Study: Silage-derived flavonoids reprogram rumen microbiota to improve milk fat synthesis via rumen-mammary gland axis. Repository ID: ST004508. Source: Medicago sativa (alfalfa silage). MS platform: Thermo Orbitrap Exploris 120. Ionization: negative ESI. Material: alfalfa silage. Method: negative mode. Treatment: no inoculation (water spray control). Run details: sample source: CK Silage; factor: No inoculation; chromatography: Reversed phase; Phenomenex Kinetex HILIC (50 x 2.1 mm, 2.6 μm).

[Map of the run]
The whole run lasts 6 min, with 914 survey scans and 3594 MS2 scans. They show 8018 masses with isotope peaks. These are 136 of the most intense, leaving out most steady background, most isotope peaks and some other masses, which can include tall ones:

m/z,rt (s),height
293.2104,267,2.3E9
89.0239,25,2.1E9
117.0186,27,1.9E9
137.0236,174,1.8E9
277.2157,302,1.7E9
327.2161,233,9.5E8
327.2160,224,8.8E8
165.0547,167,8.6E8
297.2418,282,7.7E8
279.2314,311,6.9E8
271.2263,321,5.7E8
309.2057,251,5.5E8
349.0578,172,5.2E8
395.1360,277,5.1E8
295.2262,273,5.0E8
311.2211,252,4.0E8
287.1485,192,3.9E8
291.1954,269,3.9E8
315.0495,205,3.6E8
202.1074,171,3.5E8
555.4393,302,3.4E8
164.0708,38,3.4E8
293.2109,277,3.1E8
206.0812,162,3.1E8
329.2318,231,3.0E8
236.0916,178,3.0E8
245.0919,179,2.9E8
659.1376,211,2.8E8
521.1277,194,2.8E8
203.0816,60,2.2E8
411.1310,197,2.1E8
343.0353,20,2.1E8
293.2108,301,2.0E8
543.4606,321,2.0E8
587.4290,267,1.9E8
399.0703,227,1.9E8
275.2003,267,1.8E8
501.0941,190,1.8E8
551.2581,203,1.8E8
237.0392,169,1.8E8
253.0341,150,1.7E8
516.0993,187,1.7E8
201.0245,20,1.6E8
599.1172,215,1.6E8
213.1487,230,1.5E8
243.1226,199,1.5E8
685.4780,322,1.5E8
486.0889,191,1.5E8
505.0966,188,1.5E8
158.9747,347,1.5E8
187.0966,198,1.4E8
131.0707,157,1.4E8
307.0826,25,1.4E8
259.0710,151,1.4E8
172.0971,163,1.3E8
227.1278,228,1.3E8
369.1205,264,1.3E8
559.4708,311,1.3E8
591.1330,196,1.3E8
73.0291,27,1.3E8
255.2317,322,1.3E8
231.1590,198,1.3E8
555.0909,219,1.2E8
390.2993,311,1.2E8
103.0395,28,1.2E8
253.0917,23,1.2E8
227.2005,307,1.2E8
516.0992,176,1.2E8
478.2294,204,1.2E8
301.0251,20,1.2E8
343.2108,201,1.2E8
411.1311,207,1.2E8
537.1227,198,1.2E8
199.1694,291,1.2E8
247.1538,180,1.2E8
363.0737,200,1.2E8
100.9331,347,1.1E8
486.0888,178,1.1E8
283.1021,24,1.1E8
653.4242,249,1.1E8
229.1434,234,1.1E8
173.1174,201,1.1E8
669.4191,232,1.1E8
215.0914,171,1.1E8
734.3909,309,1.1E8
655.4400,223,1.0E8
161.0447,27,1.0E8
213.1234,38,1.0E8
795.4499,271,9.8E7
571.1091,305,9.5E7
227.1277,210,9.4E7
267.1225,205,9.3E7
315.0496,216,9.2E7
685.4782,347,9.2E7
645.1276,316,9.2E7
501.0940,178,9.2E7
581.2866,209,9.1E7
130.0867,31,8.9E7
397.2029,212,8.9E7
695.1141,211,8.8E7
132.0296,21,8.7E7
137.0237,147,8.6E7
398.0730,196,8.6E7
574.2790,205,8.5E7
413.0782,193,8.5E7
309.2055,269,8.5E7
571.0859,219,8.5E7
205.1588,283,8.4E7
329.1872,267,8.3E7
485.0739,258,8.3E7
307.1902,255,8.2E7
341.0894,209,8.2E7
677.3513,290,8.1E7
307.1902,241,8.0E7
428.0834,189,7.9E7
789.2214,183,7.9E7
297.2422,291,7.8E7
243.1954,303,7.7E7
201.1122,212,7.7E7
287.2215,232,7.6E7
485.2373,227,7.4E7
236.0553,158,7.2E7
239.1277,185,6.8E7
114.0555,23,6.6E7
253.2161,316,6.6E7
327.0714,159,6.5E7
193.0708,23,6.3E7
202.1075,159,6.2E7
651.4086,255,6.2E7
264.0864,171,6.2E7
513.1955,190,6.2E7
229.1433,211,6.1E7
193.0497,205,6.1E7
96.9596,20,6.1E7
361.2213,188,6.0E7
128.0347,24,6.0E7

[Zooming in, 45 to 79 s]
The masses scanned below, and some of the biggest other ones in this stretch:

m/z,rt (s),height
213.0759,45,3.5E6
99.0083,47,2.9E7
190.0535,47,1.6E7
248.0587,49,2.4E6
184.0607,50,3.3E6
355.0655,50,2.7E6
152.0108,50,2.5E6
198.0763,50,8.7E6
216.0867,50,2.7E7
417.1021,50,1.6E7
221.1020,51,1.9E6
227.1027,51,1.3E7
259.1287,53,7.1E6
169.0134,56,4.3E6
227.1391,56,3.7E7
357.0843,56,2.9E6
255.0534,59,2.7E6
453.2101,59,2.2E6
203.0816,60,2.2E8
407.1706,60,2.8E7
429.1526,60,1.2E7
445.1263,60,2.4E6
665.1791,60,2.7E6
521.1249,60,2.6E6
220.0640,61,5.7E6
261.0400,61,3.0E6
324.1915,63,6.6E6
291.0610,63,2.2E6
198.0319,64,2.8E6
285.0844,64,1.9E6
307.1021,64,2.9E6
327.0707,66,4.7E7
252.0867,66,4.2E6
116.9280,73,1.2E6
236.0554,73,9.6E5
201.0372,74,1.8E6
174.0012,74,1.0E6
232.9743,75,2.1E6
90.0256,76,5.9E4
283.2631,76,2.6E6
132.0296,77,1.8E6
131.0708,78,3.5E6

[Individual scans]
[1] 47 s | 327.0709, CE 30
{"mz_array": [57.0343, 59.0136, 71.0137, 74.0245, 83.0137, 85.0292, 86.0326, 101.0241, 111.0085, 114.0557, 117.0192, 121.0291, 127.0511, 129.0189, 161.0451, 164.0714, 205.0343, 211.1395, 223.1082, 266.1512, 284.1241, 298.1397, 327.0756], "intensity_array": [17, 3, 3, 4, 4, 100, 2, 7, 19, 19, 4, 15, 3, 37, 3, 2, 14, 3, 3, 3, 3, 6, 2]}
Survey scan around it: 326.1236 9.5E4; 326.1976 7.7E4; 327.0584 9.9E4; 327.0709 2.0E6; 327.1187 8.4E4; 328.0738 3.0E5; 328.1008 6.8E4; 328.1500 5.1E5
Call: Ion C14H15O9-, likely [M-H]- of C14H16O9; structure open. (p = 0.96).
Peaks: 57.0343: C3H5O-; 85.0292: C4H5O2-; 101.0241: C4H5O3-; 111.0085: C5H3O3-; 121.0291: C7H5O2-; 129.0189: C5H5O4-; 205.0343: C7H9O7-

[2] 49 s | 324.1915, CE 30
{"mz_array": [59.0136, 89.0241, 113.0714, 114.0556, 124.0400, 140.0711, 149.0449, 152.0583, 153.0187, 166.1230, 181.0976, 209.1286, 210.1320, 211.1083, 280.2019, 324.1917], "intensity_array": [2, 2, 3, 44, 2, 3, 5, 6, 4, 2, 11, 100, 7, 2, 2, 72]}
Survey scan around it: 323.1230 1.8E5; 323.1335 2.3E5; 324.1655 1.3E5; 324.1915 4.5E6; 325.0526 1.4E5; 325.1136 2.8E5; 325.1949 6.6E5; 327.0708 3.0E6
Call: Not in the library, but it fragments like Val-pro-pro (CC(C)C(N)C(=O)N1CCCC1C(=O)N1CCCC1C(=O)O) offset by +14.0157 = +CH2. So [M-H]- of C16H27N3O4. Reads as one more CH2 (methylated form or homolog). The scaffold is a hypothesis.
Peaks: 114.0556: C5H8NO2-; 140.0711: C7H10NO2-; 166.1230: C10H16NO-; 181.0976: C9H13N2O2-; 209.1286: C11H17N2O2-; 280.2019: C15H26N3O2- (CO2 lost); 324.1917: C16H26N3O4- precursor

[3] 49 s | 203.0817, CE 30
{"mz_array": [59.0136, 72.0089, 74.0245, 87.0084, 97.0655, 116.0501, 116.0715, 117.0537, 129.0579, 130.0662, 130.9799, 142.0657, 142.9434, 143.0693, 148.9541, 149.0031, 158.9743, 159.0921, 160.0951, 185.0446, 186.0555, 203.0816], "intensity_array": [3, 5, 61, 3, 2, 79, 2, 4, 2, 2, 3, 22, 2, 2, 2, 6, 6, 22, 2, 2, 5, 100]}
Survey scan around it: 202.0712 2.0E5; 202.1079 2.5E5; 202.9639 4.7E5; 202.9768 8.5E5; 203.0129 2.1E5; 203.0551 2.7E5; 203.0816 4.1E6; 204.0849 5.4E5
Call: [M-H]- of Tryptophan (C11H12N2O2); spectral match. NC(Cc1c[nH]c2ccccc12)C(=O)O.
Peaks: 72.0089: C2H2NO2-; 74.0245: C2H4NO2- glycinate; 116.0501: C8H6N- from *c1c[nH]c2ccccc12; 142.0657: C10H8N- (CH3NO2 lost); 159.0921: C10H11N2- (CO2 lost); 186.0555: C11H8NO2- (NH3 lost); 203.0816: C11H11N2O2- precursor

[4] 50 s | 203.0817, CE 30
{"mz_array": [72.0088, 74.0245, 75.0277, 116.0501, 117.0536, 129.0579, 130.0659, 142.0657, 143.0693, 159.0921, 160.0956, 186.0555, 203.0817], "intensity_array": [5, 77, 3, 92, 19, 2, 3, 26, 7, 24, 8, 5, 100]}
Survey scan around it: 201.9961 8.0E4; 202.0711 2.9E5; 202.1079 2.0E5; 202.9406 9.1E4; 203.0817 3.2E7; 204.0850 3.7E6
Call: [M-H]-, C11H12N2O2, NC(Cc1c[nH]c2ccccc12)C(=O)O, Tryptophan [level 2].
Peaks: 72.0088: C2H2NO2-; 74.0245: C2H4NO2- glycinate; 116.0501: C8H6N- from *c1c[nH]c2ccccc12; 142.0657: C10H8N- (CH3NO2 lost); 159.0921: C10H11N2- (CO2 lost); 186.0555: C11H8NO2- (NH3 lost); 203.0817: C11H11N2O2- precursor

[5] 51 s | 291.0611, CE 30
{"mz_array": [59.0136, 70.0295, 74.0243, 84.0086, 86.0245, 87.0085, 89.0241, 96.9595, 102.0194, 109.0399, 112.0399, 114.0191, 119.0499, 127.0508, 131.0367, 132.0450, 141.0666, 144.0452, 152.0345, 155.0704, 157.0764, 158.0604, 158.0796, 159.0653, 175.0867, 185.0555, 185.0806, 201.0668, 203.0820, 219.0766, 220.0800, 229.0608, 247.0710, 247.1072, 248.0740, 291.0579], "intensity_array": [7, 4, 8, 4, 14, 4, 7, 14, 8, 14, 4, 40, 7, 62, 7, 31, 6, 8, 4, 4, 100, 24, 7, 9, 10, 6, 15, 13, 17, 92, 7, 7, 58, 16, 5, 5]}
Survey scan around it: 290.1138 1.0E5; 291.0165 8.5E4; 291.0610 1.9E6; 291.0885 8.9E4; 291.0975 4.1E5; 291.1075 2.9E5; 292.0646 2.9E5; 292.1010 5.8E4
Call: Ion C13H11N2O6-, likely [M-H]- of C13H12N2O6; structure open. (p = 0.94).
Peaks: 59.0136: C2H3O2-; 74.0243: C2H4NO2-; 84.0086: C3H2NO2-; 86.0245: C3H4NO2-; 87.0085: C3H3O3-; 89.0241: C3H5O3-; 102.0194: C3H4NO3-; 109.0399: C5H5N2O-; 112.0399: C5H6NO2-; 114.0191: C4H4NO3-; 119.0499: C8H7O-; 127.0508: C5H7N2O2-; 132.0450: C8H6NO-; 144.0452: C9H6NO-; 157.0764: C10H9N2-; 158.0604: C10H8NO-; 175.0867: C10H11N2O-; 201.0668: C11H9N2O2- (C2H2O4 lost); 203.0820: C11H11N2O2- (C2O4 lost); 219.0766: C11H11N2O3- (C2O3 lost); 229.0608: C12H9N2O3- (CH2O3 lost); 247.0710: C12H11N2O4- (CO2 lost); 291.0579: C13H11N2O6- precursor

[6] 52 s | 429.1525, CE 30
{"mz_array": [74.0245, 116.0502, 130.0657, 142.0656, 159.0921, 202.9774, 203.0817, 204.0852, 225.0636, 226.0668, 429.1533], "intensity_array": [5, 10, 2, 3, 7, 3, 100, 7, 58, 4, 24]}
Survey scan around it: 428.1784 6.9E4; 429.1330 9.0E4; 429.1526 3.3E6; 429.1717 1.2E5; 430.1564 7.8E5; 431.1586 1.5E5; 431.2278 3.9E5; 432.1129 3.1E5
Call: Comes out with scan 3, and together they fit one molecule, C11H12N2O2, as [M-H]- there and [2M+Na-2H]- here. C11H12N2O2, seen as [2M+Na-2H]-. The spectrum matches Tryptophan, NC(Cc1c[nH]c2ccccc12)C(=O)O (MSI level 2).
Peaks: 116.0502: C8H6N- from *c1c[nH]c2ccccc12; 130.0657: C9H8N- from *Cc1c[nH]c2ccccc12; 142.0656: C10H8N-; 159.0921: C10H11N2- from *C(N)Cc1c[nH]c2ccccc12; 203.0817: C11H11N2O2-; 225.0636: C11H10N2NaO2-; 429.1533: C22H22N4NaO4- precursor

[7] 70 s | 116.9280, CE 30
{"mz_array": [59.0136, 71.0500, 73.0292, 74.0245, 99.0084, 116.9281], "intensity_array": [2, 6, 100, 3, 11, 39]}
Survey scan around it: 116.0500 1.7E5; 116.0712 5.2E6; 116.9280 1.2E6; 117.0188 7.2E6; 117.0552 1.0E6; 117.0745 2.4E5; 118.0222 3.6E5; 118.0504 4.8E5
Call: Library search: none. Formula: undetermined. The spectrum may be mixed.

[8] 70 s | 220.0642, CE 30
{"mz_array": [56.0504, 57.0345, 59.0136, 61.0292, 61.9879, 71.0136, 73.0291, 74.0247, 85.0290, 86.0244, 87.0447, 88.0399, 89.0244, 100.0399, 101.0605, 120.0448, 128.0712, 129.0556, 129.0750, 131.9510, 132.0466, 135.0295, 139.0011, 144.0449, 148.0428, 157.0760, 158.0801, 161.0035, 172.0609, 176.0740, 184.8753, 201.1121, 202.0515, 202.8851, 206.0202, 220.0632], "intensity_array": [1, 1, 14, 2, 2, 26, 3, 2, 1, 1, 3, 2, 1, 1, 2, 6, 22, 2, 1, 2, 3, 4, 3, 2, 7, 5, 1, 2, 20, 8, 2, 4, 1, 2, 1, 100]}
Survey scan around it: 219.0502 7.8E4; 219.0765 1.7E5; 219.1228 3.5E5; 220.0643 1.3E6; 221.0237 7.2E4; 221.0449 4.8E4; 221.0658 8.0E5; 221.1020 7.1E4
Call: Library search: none. Formula: undetermined. Losses from the precursor: CO2 to 176.0740, CH4S to 172.0609. Small ions: 172.0609 C7H10NO4-, 157.0760 C10H9N2-, 129.0556 C6H9O3-, 128.0712 C6H10NO2-, 101.0605 C5H9O2-, 89.0244 C3H5O3-, 88.0399 C3H6NO2-, 87.0447 C4H7O2-, 74.0247 C2H4NO2-, 73.0291 C3H5O2-, 71.0136 C3H3O2-, 61.0292 C2H5O2-, 59.0136 C2H3O2-, 57.0345 C3H5O-, 56.0504 C3H6N-.

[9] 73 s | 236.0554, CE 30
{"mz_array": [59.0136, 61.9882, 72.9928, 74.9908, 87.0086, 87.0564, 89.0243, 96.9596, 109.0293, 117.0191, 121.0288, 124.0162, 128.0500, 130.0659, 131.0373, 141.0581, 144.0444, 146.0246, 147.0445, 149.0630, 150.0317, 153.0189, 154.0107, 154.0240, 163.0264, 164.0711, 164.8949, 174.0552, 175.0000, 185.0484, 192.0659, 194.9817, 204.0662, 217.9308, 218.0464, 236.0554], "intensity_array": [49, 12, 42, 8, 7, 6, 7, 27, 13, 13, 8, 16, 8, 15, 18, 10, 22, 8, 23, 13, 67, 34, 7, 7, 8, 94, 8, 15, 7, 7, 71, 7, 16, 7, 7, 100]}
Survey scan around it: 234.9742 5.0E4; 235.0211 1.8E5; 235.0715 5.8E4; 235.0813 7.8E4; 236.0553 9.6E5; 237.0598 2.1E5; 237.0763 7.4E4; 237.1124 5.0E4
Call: Ion formula probably C11H10NO5-. This spectrum alone may not be enough to confirm it. (p = 0.81).
Peaks: 59.0136: C2H3O2-; 72.9928: C2HO3-; 87.0086: C3H3O3-; 89.0243: C3H5O3-; 109.0293: C6H5O2-; 117.0191: C4H5O4-; 121.0288: C7H5O2-; 124.0162: C6H4O3-•; 128.0500: C9H6N-; 130.0659: C9H8N-; 131.0373: C8H5NO-•; 141.0581: C10H7N-•; 144.0444: C9H6NO- (C2H4O4 lost); 147.0445: C9H7O2- (C2H3NO3 lost); 150.0317: C8H6O3-•; 153.0189: C7H5O4- (C4H5NO lost); 164.0711: C9H10NO2- (C2O3 lost); 174.0552: C10H8NO2- (CH2O3 lost); 192.0659: C10H10NO3- (CO2 lost); 236.0554: C11H10NO5- precursor

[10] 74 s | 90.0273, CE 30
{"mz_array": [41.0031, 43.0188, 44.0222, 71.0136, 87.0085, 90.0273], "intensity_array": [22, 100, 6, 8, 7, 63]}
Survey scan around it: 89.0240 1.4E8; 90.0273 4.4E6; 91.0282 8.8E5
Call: Composition C3H5O3-; not identified further. The selected precursor is its M+1 isotope peak. (p = 0.98)

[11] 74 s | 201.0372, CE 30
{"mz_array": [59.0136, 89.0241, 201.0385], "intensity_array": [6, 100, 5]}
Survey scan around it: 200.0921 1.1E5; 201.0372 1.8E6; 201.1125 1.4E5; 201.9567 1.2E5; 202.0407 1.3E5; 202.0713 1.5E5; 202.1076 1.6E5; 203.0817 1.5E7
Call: Ion C6H10NaO6-, likely [M+Na-2H]- of C6H12O6; structure open. Another ion of the same compound would help confirm this. (p = 0.75).
Peaks: 59.0136: C2H3O2-; 89.0241: C3H5O3-; 201.0385: C6H10NaO6- precursor

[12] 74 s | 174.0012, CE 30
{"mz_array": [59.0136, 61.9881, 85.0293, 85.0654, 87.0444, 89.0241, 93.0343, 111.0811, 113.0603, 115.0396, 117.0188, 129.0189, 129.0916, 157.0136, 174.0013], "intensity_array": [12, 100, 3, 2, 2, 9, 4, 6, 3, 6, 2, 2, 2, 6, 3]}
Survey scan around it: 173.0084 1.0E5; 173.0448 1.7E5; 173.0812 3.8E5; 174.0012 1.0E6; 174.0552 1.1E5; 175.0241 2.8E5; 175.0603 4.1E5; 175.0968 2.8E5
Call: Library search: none. Formula: undetermined.

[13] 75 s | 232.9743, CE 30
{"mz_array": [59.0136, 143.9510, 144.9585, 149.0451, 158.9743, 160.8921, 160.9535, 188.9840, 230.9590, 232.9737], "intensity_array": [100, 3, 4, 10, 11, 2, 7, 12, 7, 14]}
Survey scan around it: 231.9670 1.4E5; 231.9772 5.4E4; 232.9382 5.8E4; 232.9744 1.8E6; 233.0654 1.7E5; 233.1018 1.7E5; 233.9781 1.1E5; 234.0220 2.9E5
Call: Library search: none. Formula: undetermined. Losses from the precursor: CO2 to 188.9840, C2H2O3 to 158.9743. Small ions: 59.0136 C2H3O2-.

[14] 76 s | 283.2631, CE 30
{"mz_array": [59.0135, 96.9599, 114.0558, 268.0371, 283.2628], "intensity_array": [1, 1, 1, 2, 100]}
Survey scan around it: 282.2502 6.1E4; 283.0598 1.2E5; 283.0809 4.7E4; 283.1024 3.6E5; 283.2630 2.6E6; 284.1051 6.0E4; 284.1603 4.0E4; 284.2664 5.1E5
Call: Composition C18H35O2-; not identified further.

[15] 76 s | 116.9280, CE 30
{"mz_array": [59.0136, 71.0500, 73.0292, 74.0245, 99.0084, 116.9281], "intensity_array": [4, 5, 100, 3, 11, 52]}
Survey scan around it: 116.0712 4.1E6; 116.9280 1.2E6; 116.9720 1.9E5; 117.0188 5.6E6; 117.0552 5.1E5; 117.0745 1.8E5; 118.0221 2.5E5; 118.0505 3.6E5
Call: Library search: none. Formula: undetermined. The spectrum may be mixed.

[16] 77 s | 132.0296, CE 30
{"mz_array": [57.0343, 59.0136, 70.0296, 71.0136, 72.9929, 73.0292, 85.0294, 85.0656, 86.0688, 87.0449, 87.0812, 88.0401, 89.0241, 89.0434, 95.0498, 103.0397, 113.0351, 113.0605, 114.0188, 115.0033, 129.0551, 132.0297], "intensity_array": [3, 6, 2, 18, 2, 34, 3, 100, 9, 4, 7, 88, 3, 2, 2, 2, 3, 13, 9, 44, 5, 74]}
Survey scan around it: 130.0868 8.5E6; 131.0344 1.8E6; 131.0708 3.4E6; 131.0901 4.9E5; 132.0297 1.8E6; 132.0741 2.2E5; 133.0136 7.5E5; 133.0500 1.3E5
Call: Composition C4H6NO4-; not identified further. (p = 1.00).
Peaks: 59.0136: C2H3O2- (C2H3NO2 lost); 71.0136: C3H3O2- (CH3NO2 lost); 73.0292: C3H5O2- (CHNO2 lost); 88.0401: C3H6NO2- (CO2 lost); 114.0188: C4H4NO3- (H2O lost); 115.0033: C4H3O4- (NH3 lost); 132.0297: C4H6NO4- precursor

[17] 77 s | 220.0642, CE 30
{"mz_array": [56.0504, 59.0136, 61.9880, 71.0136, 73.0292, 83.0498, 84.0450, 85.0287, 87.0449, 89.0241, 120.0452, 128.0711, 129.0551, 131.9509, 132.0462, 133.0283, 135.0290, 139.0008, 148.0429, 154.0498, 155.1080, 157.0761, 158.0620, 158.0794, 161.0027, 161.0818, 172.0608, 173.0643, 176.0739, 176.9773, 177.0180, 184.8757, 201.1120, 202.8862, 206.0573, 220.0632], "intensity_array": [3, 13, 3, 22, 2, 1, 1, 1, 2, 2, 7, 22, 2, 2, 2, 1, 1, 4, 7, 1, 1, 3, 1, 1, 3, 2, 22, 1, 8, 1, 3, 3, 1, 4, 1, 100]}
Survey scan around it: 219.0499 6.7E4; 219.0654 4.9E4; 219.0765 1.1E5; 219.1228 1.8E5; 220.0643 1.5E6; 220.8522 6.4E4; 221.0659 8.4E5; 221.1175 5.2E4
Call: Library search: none. Formula: undetermined. Losses from the precursor: CO2 to 176.0739, CH4S to 172.0608. Small ions: 172.0608 C7H10NO4-, 157.0761 C10H9N2-, 129.0551 C6H9O3-, 128.0711 C6H10NO2-, 89.0241 C3H5O3-, 87.0449 C4H7O2-, 73.0292 C3H5O2-, 71.0136 C3H3O2-, 59.0136 C2H3O2-, 56.0504 C3H6N-.

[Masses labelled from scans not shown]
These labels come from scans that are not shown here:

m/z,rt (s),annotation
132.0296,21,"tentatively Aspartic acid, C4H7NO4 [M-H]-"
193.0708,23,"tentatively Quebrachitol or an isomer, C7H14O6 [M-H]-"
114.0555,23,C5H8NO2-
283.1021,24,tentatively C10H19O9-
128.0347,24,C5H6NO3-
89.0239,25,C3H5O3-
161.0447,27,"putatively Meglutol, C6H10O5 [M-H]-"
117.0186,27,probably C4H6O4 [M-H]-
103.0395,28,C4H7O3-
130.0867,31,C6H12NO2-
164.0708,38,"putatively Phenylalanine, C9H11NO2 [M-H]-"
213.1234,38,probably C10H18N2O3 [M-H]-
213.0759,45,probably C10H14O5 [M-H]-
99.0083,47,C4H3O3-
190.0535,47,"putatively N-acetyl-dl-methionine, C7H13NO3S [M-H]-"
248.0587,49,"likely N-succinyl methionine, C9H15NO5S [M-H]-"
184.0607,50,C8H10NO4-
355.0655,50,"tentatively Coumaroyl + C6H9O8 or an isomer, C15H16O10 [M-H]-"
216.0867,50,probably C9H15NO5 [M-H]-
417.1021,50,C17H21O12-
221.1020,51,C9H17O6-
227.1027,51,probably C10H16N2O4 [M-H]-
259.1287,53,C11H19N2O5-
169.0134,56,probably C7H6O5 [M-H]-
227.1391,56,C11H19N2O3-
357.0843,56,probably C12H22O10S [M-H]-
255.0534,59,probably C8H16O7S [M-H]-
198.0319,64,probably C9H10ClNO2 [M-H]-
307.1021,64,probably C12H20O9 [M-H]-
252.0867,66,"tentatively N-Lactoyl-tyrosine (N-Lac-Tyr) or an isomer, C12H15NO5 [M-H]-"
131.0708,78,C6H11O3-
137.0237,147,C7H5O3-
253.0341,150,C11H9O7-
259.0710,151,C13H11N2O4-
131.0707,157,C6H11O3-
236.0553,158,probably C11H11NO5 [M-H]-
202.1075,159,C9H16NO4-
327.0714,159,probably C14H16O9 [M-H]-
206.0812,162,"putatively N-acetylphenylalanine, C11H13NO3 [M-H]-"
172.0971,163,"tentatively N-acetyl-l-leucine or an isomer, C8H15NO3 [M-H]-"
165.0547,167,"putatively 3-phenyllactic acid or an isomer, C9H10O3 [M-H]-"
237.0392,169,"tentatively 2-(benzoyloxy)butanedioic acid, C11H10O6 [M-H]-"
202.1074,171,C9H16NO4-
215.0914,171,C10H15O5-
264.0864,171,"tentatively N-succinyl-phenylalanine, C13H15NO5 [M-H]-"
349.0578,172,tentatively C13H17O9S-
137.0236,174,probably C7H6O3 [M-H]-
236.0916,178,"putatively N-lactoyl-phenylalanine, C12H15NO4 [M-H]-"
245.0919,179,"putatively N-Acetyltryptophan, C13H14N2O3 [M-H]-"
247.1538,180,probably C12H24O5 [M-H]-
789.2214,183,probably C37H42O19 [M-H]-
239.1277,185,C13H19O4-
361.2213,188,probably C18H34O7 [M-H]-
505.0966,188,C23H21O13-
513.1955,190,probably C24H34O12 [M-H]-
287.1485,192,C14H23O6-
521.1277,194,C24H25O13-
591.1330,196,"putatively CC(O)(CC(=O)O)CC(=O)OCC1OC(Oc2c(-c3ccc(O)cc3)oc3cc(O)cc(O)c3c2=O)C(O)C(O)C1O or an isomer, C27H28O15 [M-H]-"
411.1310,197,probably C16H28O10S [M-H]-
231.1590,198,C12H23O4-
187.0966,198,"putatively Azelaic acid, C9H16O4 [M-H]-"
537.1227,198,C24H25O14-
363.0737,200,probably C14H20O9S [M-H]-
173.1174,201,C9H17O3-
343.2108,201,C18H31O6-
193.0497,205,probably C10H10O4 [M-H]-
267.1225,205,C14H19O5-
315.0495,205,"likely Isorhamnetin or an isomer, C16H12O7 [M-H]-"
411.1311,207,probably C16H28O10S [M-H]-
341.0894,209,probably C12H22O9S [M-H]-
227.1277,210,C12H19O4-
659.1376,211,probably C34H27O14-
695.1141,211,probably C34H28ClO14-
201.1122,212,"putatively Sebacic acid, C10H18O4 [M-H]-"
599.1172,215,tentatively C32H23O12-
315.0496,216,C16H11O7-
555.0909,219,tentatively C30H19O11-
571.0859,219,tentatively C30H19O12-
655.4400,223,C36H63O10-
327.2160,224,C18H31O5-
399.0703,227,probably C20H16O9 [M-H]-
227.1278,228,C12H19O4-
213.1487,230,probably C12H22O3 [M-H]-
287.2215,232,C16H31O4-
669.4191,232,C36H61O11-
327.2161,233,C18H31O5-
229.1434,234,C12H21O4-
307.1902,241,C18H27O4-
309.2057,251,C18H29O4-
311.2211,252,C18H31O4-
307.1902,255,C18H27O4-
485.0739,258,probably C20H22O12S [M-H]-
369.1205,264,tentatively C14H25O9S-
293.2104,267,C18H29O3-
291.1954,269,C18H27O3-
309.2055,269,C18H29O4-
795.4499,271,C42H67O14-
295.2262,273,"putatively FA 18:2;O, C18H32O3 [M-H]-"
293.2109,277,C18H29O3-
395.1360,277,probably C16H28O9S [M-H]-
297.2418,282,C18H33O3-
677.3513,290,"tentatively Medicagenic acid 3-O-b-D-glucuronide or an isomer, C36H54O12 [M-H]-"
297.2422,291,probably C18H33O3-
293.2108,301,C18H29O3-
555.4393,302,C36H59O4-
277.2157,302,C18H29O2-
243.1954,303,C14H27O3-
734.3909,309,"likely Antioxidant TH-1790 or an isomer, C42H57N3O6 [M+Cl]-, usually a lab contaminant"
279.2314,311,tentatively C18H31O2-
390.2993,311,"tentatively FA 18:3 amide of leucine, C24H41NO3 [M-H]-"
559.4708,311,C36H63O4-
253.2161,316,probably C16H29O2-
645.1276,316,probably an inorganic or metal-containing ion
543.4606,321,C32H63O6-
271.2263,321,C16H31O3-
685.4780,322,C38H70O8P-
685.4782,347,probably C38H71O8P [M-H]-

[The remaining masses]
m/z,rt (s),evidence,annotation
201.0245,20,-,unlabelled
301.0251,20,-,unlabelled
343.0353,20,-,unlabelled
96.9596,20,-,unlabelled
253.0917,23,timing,probably [M+CH3COO]- of the molecule that gives 193.0708 (tentatively Quebrachitol or an isomer)
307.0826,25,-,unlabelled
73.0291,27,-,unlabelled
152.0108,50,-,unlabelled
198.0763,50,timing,probably [M-H-H2O]- of the molecule that gives 216.0867 (C9H15NO5)
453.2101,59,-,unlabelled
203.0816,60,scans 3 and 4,"putatively Tryptophan, C11H12N2O2 [M-H]-"
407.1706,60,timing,probably [2M-H]- of the molecule that gives 203.0816 (putatively Tryptophan)
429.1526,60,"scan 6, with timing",probably [2M+Na-2H]- of the molecule that gives 203.0816 (putatively Tryptophan)
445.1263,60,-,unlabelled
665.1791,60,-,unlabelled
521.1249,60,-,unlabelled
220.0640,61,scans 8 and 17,unlabelled
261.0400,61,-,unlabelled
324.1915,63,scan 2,probably C16H27N3O4 [M-H]-
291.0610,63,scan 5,probably C13H12N2O6 [M-H]-
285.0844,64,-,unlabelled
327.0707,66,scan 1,probably C14H16O9 [M-H]-
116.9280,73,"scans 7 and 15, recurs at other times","unlabelled (perhaps background, or a peak's tail)"
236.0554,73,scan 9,tentatively C11H10NO5-
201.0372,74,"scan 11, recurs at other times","probably C6H12O6 [M+Na-2H]- (perhaps background, or a peak's tail)"
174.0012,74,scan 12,unlabelled
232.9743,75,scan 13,unlabelled
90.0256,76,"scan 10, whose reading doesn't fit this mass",unlabelled
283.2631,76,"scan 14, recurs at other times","probably C18H35O2- (perhaps background, or a peak's tail)"
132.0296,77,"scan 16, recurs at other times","C4H6NO4- (perhaps background, or a peak's tail)"
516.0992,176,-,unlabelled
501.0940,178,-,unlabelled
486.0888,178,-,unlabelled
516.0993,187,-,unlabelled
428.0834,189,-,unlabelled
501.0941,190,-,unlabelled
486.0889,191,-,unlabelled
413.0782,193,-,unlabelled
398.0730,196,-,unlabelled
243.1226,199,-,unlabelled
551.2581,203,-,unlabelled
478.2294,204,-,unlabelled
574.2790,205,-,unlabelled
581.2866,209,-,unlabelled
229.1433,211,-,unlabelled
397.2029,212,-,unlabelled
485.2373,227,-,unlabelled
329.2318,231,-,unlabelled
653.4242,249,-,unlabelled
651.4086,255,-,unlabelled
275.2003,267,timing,probably [M-H-H2O]- of the molecule that gives 293.2104 (C18H30O3)
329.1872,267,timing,probably [M+Cl]- of the molecule that gives 293.2104 (C18H30O3)
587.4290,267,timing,probably [2M-H]- of the molecule that gives 293.2104 (C18H30O3)
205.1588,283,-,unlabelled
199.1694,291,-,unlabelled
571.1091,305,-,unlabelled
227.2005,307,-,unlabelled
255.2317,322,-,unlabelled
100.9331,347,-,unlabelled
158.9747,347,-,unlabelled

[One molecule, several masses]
- At 23 s, 2 masses probably come from one molecule, tentatively Quebrachitol or an isomer (C7H14O6): 193.0708 [M-H]- and 253.0917 [M+CH3COO]-.
- At 50 s, 2 masses probably come from one molecule, C9H15NO5: 216.0867 [M-H]- and 198.0763 [M-H-H2O]-.
- At 60 s, 3 masses probably come from one molecule, putatively Tryptophan (C11H12N2O2): 203.0816 [M-H]-, 407.1706 [2M-H]- and 429.1526 [2M+Na-2H]-.
- At 267 s, 4 masses probably come from one molecule, C18H30O3: 293.2104 [M-H]-, 329.1872 [M+Cl]-, 275.2003 [M-H-H2O]- and 587.4290 [2M-H]-.